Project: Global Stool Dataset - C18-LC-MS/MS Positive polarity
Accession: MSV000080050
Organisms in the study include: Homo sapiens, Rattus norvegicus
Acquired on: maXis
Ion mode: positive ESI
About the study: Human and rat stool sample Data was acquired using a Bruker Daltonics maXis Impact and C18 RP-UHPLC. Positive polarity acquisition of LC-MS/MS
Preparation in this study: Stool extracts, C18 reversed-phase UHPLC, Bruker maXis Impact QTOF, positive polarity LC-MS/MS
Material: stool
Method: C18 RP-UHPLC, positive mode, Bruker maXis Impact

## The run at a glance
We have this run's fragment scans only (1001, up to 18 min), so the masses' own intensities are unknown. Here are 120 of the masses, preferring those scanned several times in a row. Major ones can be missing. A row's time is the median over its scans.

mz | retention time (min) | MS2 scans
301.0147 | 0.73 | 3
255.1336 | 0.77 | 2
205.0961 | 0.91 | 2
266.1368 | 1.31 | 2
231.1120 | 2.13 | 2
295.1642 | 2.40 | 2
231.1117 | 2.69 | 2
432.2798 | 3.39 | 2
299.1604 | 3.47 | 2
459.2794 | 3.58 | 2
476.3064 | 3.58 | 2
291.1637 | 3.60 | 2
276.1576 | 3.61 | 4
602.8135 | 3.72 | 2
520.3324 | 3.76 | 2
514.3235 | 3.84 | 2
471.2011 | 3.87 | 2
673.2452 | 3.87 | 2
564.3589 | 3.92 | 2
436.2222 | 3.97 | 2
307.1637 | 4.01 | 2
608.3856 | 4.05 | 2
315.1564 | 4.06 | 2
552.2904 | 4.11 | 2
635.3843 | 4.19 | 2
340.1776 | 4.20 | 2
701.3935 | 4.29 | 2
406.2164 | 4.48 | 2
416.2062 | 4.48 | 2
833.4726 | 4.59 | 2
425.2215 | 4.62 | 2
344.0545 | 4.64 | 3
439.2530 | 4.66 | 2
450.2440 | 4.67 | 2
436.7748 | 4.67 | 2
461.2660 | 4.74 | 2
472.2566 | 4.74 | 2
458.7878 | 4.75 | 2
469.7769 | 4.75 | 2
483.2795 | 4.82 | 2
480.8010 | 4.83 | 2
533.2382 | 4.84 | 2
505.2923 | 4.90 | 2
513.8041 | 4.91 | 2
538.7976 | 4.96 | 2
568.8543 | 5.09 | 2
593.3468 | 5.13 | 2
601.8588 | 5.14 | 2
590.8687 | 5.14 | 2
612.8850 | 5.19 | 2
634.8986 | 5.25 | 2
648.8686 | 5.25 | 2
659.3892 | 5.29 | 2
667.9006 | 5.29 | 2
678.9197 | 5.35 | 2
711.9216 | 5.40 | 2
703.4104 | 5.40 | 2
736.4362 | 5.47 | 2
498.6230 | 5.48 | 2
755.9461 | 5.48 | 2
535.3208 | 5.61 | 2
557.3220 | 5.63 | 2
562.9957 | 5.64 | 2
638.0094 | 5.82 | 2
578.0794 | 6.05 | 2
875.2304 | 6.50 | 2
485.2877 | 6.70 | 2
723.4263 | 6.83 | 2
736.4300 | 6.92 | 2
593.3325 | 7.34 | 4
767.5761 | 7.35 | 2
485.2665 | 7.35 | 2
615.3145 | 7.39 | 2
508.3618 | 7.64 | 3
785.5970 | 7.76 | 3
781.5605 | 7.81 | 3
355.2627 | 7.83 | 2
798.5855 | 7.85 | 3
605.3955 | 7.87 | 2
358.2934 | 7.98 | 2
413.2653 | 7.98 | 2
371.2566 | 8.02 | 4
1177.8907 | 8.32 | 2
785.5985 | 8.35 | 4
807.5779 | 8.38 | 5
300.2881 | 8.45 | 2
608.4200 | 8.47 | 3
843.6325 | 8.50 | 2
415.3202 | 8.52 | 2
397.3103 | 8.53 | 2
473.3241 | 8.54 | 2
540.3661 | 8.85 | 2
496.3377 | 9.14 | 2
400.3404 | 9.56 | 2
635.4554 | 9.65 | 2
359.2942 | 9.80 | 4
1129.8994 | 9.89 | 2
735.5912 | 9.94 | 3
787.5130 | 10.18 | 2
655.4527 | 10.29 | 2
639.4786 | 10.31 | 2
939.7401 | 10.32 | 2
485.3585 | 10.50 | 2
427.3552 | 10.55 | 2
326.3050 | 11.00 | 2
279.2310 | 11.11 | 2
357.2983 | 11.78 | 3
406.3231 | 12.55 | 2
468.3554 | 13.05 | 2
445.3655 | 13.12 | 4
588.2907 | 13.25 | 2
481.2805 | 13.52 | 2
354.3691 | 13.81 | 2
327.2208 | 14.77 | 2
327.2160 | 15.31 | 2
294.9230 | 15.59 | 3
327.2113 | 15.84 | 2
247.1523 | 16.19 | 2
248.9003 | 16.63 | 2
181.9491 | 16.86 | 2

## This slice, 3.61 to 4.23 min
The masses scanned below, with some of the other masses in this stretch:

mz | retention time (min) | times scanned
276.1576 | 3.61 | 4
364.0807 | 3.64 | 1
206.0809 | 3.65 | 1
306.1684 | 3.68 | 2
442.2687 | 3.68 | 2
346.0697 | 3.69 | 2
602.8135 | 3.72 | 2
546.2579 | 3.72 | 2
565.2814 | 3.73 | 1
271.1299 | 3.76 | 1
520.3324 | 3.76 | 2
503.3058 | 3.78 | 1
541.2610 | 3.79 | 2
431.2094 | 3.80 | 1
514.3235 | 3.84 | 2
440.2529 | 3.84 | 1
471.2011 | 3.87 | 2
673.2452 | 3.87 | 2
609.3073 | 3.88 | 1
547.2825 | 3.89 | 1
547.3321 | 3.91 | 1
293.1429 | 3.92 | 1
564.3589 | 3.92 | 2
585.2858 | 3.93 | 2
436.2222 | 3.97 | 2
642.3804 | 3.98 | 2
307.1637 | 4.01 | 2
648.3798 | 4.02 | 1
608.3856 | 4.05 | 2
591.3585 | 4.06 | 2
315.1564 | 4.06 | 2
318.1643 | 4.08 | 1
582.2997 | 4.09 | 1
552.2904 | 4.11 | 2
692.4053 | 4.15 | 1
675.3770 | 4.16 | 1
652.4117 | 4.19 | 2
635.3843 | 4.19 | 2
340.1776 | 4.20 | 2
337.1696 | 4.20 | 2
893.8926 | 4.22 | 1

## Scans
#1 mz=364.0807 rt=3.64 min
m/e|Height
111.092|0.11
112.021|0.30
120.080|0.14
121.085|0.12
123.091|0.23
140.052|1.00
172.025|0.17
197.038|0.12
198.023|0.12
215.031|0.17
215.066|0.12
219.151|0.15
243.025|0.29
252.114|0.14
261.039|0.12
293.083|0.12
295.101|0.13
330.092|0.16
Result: Candidate ion formulas, none certain: C12H18N3O8S+, score 0.13. Precursor loses H2S to 330.092. Small ions: 121.085 C5H13O3+, 111.092 C6H11N2+.

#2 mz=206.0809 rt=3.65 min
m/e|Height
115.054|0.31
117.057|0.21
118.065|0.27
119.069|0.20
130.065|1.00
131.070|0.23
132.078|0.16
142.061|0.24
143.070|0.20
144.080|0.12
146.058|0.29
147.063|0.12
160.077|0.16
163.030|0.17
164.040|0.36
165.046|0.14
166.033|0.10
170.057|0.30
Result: Likely Indolelactic acid, O=C(O)C(O)Cc1c[nH]c2ccccc12 (C11H11NO3, [M+H]+).

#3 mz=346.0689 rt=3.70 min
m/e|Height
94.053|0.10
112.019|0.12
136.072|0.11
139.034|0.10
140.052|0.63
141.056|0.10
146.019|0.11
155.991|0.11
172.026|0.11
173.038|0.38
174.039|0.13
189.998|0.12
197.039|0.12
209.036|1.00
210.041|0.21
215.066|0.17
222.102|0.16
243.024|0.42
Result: Candidate ion formulas, none certain: C12H16N3O7S+, score 0.53. If right, neutral C12H15N3O7S, [M+H]+.

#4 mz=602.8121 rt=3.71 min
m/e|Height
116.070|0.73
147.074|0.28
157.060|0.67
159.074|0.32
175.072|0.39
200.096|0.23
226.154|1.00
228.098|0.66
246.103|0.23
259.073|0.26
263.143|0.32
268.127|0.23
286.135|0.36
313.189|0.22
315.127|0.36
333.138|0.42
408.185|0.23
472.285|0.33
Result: Small ions: 116.070 C5H10NO2+.

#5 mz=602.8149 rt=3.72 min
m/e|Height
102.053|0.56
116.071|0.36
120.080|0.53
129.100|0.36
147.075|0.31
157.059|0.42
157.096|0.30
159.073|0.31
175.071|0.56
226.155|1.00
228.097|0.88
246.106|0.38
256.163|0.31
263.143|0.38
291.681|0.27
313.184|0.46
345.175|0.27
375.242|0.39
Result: Small ions: 120.080 C8H10N+, 116.071 C5H10NO2+.

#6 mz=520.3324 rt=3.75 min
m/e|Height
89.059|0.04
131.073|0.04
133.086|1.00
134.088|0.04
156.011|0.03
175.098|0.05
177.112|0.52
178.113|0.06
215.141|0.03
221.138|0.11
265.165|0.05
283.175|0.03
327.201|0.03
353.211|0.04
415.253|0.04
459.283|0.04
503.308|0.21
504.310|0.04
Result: Likely undecaethylene glycol, OCCOCCOCCOCCOCCOCCOCCOCCOCCOCCOCCO (C22H46O12, [M+NH4]+). A better scan would help confirm this.
Candidates for C22H46O12 [M+NH4]+, with the chance of each:
0.79 undecaethylene glycol, OCCOCCOCCOCCOCCOCCOCCOCCOCCOCCOCCO
0.03 CCOC(O)COCCOCCOCCOCCOCCOCCOCCOCCOCCO
0.18 other

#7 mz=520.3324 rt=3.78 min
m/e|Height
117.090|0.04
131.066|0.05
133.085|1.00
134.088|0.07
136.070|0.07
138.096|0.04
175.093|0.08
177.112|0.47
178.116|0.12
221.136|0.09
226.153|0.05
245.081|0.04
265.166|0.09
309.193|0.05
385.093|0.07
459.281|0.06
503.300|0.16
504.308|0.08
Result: Likely undecaethylene glycol, OCCOCCOCCOCCOCCOCCOCCOCCOCCOCCOCCO (C22H46O12, [M+NH4]+). Class: Organooxygen compounds.
Candidates for C22H46O12 [M+NH4]+, with the chance of each:
0.85 undecaethylene glycol, OCCOCCOCCOCCOCCOCCOCCOCCOCCOCCOCCO
0.15 other

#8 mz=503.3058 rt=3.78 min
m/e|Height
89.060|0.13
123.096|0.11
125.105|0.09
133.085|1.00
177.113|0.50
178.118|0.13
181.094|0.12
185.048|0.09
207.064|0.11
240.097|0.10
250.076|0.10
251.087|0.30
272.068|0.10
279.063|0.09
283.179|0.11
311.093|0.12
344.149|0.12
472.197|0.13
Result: Comes out with scan 6, and together they fit one molecule, C22H46O12, as [M+NH4]+ there and [M+H]+ here. Likely undecaethylene glycol, OCCOCCOCCOCCOCCOCCOCCOCCOCCOCCOCCO (C22H46O12, [M+H]+).
Candidates for C22H46O12 [M+H]+, with the chance of each:
0.85 undecaethylene glycol, OCCOCCOCCOCCOCCOCCOCCOCCOCCOCCOCCO
0.15 other

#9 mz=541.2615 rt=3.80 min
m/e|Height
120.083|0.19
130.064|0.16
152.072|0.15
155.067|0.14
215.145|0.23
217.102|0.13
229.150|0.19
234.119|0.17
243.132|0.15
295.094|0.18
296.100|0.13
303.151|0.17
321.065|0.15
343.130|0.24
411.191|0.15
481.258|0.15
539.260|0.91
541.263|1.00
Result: Elutes with scan 6, and together they fit one molecule, C22H46O12, as [M+NH4]+ there and [M+K]+ here. So this ion is probably C22H46KO12+.

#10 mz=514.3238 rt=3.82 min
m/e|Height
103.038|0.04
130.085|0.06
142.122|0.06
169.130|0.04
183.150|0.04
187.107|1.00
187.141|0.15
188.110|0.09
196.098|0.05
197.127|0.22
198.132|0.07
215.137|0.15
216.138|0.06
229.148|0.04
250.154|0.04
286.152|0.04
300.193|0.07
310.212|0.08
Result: Ion C24H44N5O7+, likely [M+H]+ of C24H43N5O7; structure open.

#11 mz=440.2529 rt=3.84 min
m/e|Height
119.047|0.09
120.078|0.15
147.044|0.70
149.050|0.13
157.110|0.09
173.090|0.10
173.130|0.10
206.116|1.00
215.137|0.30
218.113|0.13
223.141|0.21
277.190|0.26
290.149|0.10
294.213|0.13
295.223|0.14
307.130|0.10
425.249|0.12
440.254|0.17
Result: Ion C25H34N3O4+, likely [M+H]+ of C25H33N3O4; structure open.
Candidates for C25H33N3O4 [M+H]+, with the chance of each:
0.20 O=C(C=Cc1ccc(O)cc1)NCCCCNCCCNC(=O)CCc1ccc(O)cc1 (in silico)
0.80 other

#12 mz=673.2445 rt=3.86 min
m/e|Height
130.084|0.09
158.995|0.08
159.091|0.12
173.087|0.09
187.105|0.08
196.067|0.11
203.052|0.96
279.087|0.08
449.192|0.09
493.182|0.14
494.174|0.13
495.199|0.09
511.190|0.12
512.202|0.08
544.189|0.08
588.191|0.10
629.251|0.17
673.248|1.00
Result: Best ion formula, uncertain: C32H42NaO14+.
Candidates for C32H42O14 [M+Na]+, with the chance of each:
0.40 CC1(C)OC2CC(=O)OCC23C1CC(=O)C1(C)C3CCC(C)(C(OC2OC(CO)C(O)C(O)C2O)c2ccoc2)C12OC2C(=O)O
0.60 other

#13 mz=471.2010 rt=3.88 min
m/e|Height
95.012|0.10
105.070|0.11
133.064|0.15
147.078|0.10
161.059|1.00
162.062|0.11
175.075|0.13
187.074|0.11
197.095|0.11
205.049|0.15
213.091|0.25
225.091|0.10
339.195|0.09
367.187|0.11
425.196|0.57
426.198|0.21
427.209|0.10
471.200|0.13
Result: Formula C26H30O8, ion [M+H]+. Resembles Limonin (CC1(C)OC2CC(=O)OCC23C1CC(=O)C1(C)C3CCC2(C)C(c3ccoc3)OC(=O)C3OC321) but not peak for peak; possibly an isomer.

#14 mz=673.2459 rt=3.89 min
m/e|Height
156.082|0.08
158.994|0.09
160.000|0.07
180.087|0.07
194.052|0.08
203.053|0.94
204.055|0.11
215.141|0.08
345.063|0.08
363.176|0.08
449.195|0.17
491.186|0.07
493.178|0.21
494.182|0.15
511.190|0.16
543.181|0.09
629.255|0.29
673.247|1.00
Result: Best ion formula, uncertain: C32H42NaO14+.
Candidates for C32H42O14 [M+Na]+, with the chance of each:
0.40 CC1(C)OC2CC(=O)OCC23C1CC(=O)C1(C)C3CCC(C)(C(OC2OC(CO)C(O)C(O)C2O)c2ccoc2)C12OC2C(=O)O
0.60 other

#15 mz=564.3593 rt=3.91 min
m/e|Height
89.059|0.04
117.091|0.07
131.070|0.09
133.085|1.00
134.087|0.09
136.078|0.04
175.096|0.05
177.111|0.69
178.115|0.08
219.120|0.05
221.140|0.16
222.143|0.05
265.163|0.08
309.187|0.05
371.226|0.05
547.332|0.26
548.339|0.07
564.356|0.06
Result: Likely dodecaethylene glycol, OCCOCCOCCOCCOCCOCCOCCOCCOCCOCCOCCOCCO (C24H50O13, [M+NH4]+). Class: Organooxygen compounds.
Candidates for C24H50O13 [M+NH4]+, with the chance of each:
0.80 dodecaethylene glycol, OCCOCCOCCOCCOCCOCCOCCOCCOCCOCCOCCOCCO
0.20 other

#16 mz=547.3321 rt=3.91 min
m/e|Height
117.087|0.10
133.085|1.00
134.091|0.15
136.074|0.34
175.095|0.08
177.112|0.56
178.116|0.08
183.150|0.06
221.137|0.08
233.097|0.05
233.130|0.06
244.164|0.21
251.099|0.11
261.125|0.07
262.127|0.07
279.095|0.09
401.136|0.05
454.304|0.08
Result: Elutes with scan 15, and the two masses fit one molecule, C24H50O13, as [M+NH4]+ there and [M+H]+ here. Likely dodecaethylene glycol, OCCOCCOCCOCCOCCOCCOCCOCCOCCOCCOCCOCCO (C24H50O13, [M+H]+).
Candidates for C24H50O13 [M+H]+, with the chance of each:
0.81 dodecaethylene glycol, OCCOCCOCCOCCOCCOCCOCCOCCOCCOCCOCCOCCO
0.19 other

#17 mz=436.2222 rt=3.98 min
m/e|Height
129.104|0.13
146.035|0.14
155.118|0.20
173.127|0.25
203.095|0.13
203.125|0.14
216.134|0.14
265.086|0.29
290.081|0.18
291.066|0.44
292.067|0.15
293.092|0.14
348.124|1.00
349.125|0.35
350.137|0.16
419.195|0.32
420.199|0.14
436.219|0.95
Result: Ion C25H30N3O4+, likely [M+H]+ of C25H29N3O4; structure open.
Candidates for C25H29N3O4 [M+H]+, with the chance of each:
0.28 Cadabicine, O=C1C=Cc2ccc(O)c(c2)Oc2ccc(cc2)C=CC(=O)NCCCNCCCCN1
0.08 O=C1C=Cc2ccc(cc2)Oc2cc(ccc2O)C=CC(=O)NCCCNCCCCN1 (in silico)
0.64 other

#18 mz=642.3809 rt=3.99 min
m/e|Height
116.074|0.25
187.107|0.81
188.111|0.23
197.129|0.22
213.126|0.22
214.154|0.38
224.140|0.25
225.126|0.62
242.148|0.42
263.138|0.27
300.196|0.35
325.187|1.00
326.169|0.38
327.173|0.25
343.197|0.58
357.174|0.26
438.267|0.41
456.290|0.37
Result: Ion C29H52N7O9+, likely [M+H]+ of C29H51N7O9; structure open. A better scan would help confirm this.

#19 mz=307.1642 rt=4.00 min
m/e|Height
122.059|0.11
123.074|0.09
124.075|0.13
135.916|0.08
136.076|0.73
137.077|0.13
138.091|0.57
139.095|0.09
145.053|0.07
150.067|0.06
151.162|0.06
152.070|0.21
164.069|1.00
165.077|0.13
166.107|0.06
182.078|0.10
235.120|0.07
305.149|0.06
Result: Composition C16H23N2O4+; not identified further. A better scan would help confirm this.

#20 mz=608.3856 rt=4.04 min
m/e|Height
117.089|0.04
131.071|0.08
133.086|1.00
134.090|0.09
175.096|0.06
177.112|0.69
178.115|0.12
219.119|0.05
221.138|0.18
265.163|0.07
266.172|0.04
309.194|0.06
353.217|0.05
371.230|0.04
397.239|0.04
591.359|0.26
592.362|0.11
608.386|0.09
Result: Likely HO-PEG13-OH, OCCOCCOCCOCCOCCOCCOCCOCCOCCOCCOCCOCCOCCO (C26H54O14, [M+NH4]+). Class: Organooxygen compounds.
Candidates for C26H54O14 [M+NH4]+, with the chance of each:
0.74 HO-PEG13-OH, OCCOCCOCCOCCOCCOCCOCCOCCOCCOCCOCCOCCOCCO
0.26 other

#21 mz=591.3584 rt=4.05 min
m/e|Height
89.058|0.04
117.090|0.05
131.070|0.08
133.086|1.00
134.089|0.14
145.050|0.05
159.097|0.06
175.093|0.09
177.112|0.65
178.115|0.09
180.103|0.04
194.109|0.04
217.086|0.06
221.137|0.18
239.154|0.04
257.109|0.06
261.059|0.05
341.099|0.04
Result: Appears at about the same time as scan 20, and together they fit one molecule, C26H54O14, as [M+NH4]+ there and [M+H]+ here. So this ion is probably C26H55O14+.

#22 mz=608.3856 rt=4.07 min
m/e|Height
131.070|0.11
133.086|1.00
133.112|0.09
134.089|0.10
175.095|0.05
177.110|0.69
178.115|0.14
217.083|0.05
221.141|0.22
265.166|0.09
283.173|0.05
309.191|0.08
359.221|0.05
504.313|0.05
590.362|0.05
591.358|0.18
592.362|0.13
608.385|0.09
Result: Composition C26H58NO14+; not identified further. Class: Organooxygen compounds.

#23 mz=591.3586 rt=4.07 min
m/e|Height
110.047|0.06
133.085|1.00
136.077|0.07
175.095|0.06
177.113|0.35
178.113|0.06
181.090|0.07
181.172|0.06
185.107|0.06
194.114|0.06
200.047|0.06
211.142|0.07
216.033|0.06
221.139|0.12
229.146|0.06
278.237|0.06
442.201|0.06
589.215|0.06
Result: Appears at about the same time as scan 20, and together they fit one molecule, C26H54O14, as [M+NH4]+ there and [M+H]+ here. Likely HO-PEG13-OH, OCCOCCOCCOCCOCCOCCOCCOCCOCCOCCOCCOCCOCCO (C26H54O14, [M+H]+).
Candidates for C26H54O14 [M+H]+, with the chance of each:
0.85 HO-PEG13-OH, OCCOCCOCCOCCOCCOCCOCCOCCOCCOCCOCCOCCOCCO
0.15 other

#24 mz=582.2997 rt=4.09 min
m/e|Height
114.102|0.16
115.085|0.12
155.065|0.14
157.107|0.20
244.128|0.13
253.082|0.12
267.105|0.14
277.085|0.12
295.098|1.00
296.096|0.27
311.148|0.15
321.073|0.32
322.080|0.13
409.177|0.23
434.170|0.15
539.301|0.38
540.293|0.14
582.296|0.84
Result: Small ions: 115.085 C5H11N2O+.

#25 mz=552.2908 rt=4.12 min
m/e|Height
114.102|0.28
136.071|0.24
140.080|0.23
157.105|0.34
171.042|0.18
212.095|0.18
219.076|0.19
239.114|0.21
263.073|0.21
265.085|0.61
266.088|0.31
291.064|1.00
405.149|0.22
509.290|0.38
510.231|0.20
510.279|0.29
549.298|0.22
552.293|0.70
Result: Precursor loses C2H2O to 510.279.

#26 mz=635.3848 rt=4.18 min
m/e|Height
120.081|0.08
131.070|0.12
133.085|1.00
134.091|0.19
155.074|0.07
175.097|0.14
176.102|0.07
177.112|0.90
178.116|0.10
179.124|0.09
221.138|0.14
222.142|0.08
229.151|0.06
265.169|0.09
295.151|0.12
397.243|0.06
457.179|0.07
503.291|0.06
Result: Likely HO-PEG14-OH, OCCOCCOCCOCCOCCOCCOCCOCCOCCOCCOCCOCCOCCOCCO (C28H58O15, [M+H]+). A better scan would help confirm this.
Candidates for C28H58O15 [M+H]+, with the chance of each:
0.76 HO-PEG14-OH, OCCOCCOCCOCCOCCOCCOCCOCCOCCOCCOCCOCCOCCOCCO
0.24 other

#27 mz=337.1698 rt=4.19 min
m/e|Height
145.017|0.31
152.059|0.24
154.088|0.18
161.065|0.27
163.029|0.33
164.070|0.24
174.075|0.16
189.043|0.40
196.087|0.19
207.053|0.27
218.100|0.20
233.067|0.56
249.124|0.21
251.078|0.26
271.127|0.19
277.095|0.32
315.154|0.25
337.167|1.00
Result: Reads as calcium adduct ion (CaC17H29O4+).

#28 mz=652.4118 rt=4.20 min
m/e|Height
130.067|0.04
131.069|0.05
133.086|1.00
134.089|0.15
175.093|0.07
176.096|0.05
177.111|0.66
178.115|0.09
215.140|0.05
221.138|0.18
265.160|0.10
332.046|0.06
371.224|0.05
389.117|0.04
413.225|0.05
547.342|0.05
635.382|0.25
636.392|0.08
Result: Appears at about the same time as scan 26, and the two masses fit one molecule, C28H58O15, as [M+H]+ there and [M+NH4]+ here. Tentatively HO-PEG14-OH, OCCOCCOCCOCCOCCOCCOCCOCCOCCOCCOCCOCCOCCOCCO (C28H58O15, [M+NH4]+).
Candidates for C28H58O15 [M+NH4]+, with the chance of each:
0.50 HO-PEG14-OH, OCCOCCOCCOCCOCCOCCOCCOCCOCCOCCOCCOCCOCCOCCO
0.50 other

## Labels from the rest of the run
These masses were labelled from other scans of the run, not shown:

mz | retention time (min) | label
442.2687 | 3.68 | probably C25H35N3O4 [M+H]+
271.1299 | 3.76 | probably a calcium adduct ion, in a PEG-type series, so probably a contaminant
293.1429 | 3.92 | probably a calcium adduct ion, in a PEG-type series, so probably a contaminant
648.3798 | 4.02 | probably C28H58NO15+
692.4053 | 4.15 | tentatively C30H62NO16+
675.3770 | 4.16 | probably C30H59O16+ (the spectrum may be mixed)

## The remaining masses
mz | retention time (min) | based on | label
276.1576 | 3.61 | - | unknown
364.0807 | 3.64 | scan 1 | unknown
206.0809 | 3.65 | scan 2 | likely Indolelactic acid, C11H11NO3 [M+H]+
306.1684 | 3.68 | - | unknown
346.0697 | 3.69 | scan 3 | unknown
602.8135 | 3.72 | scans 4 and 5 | unknown
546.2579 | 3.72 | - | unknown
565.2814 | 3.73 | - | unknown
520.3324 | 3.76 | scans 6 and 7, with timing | probably [M+NH4]+ of the molecule that gives 503.3058 (likely undecaethylene glycol), usually a lab contaminant
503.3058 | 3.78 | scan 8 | likely undecaethylene glycol, C22H46O12 [M+H]+, usually a lab contaminant
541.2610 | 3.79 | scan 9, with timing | probably [M+K]+ of the molecule that gives 503.3058 (likely undecaethylene glycol), usually a lab contaminant
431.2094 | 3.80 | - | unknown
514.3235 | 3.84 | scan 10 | probably C24H43N5O7 [M+H]+
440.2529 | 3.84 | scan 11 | probably C25H33N3O4 [M+H]+
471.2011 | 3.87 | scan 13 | tentatively Limonin or an isomer, C26H30O8 [M+H]+
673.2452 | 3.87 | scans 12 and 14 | tentatively C32H42NaO14+
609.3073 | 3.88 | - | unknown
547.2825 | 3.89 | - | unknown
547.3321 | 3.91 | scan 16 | likely dodecaethylene glycol, C24H50O13 [M+H]+, usually a lab contaminant
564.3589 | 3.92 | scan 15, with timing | probably [M+NH4]+ of the molecule that gives 547.3321 (likely dodecaethylene glycol), usually a lab contaminant
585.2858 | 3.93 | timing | probably [M+K]+ of the molecule that gives 547.3321 (likely dodecaethylene glycol), usually a lab contaminant
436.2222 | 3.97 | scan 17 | probably C25H29N3O4 [M+H]+
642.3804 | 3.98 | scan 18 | probably C29H51N7O9 [M+H]+
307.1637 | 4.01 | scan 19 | probably C16H23N2O4+
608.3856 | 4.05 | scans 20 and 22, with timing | probably [M+NH4]+ of the molecule that gives 591.3585 (likely HO-PEG13-OH), usually a lab contaminant
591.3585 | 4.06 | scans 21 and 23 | likely HO-PEG13-OH, C26H54O14 [M+H]+, usually a lab contaminant
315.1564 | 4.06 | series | probably a PEG-type polymer or detergent, in a series with steps of C2H4O
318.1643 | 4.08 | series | probably a PEG-type polymer or detergent, in a series with steps of C2H4O
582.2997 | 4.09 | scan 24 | unknown
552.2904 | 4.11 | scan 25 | unknown
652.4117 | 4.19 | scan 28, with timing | probably [M+NH4]+ of the molecule that gives 635.3843 (likely HO-PEG14-OH), usually a lab contaminant
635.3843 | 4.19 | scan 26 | likely HO-PEG14-OH, C28H58O15 [M+H]+, usually a lab contaminant
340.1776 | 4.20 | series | probably a PEG-type polymer or detergent, in a series with steps of C2H4O
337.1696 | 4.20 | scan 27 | probably a calcium adduct ion, in a PEG-type series, so probably a contaminant
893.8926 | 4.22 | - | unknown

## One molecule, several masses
- At 3.78 min, 3 masses probably come from one molecule, likely undecaethylene glycol (C22H46O12), usually a lab contaminant: 503.3058 [M+H]+, 520.3324 [M+NH4]+ and 541.2610 [M+K]+.
- At 3.91 min, 3 masses probably come from one molecule, likely dodecaethylene glycol (C24H50O13), usually a lab contaminant: 547.3321 [M+H]+, 564.3589 [M+NH4]+ and 585.2858 [M+K]+.
- At 4.06 min, 2 masses probably come from one molecule, likely HO-PEG13-OH (C26H54O14), usually a lab contaminant: 591.3585 [M+H]+ and 608.3856 [M+NH4]+.
- At 4.19 min, 2 masses probably come from one molecule, likely HO-PEG14-OH (C28H58O15), usually a lab contaminant: 635.3843 [M+H]+ and 652.4117 [M+NH4]+.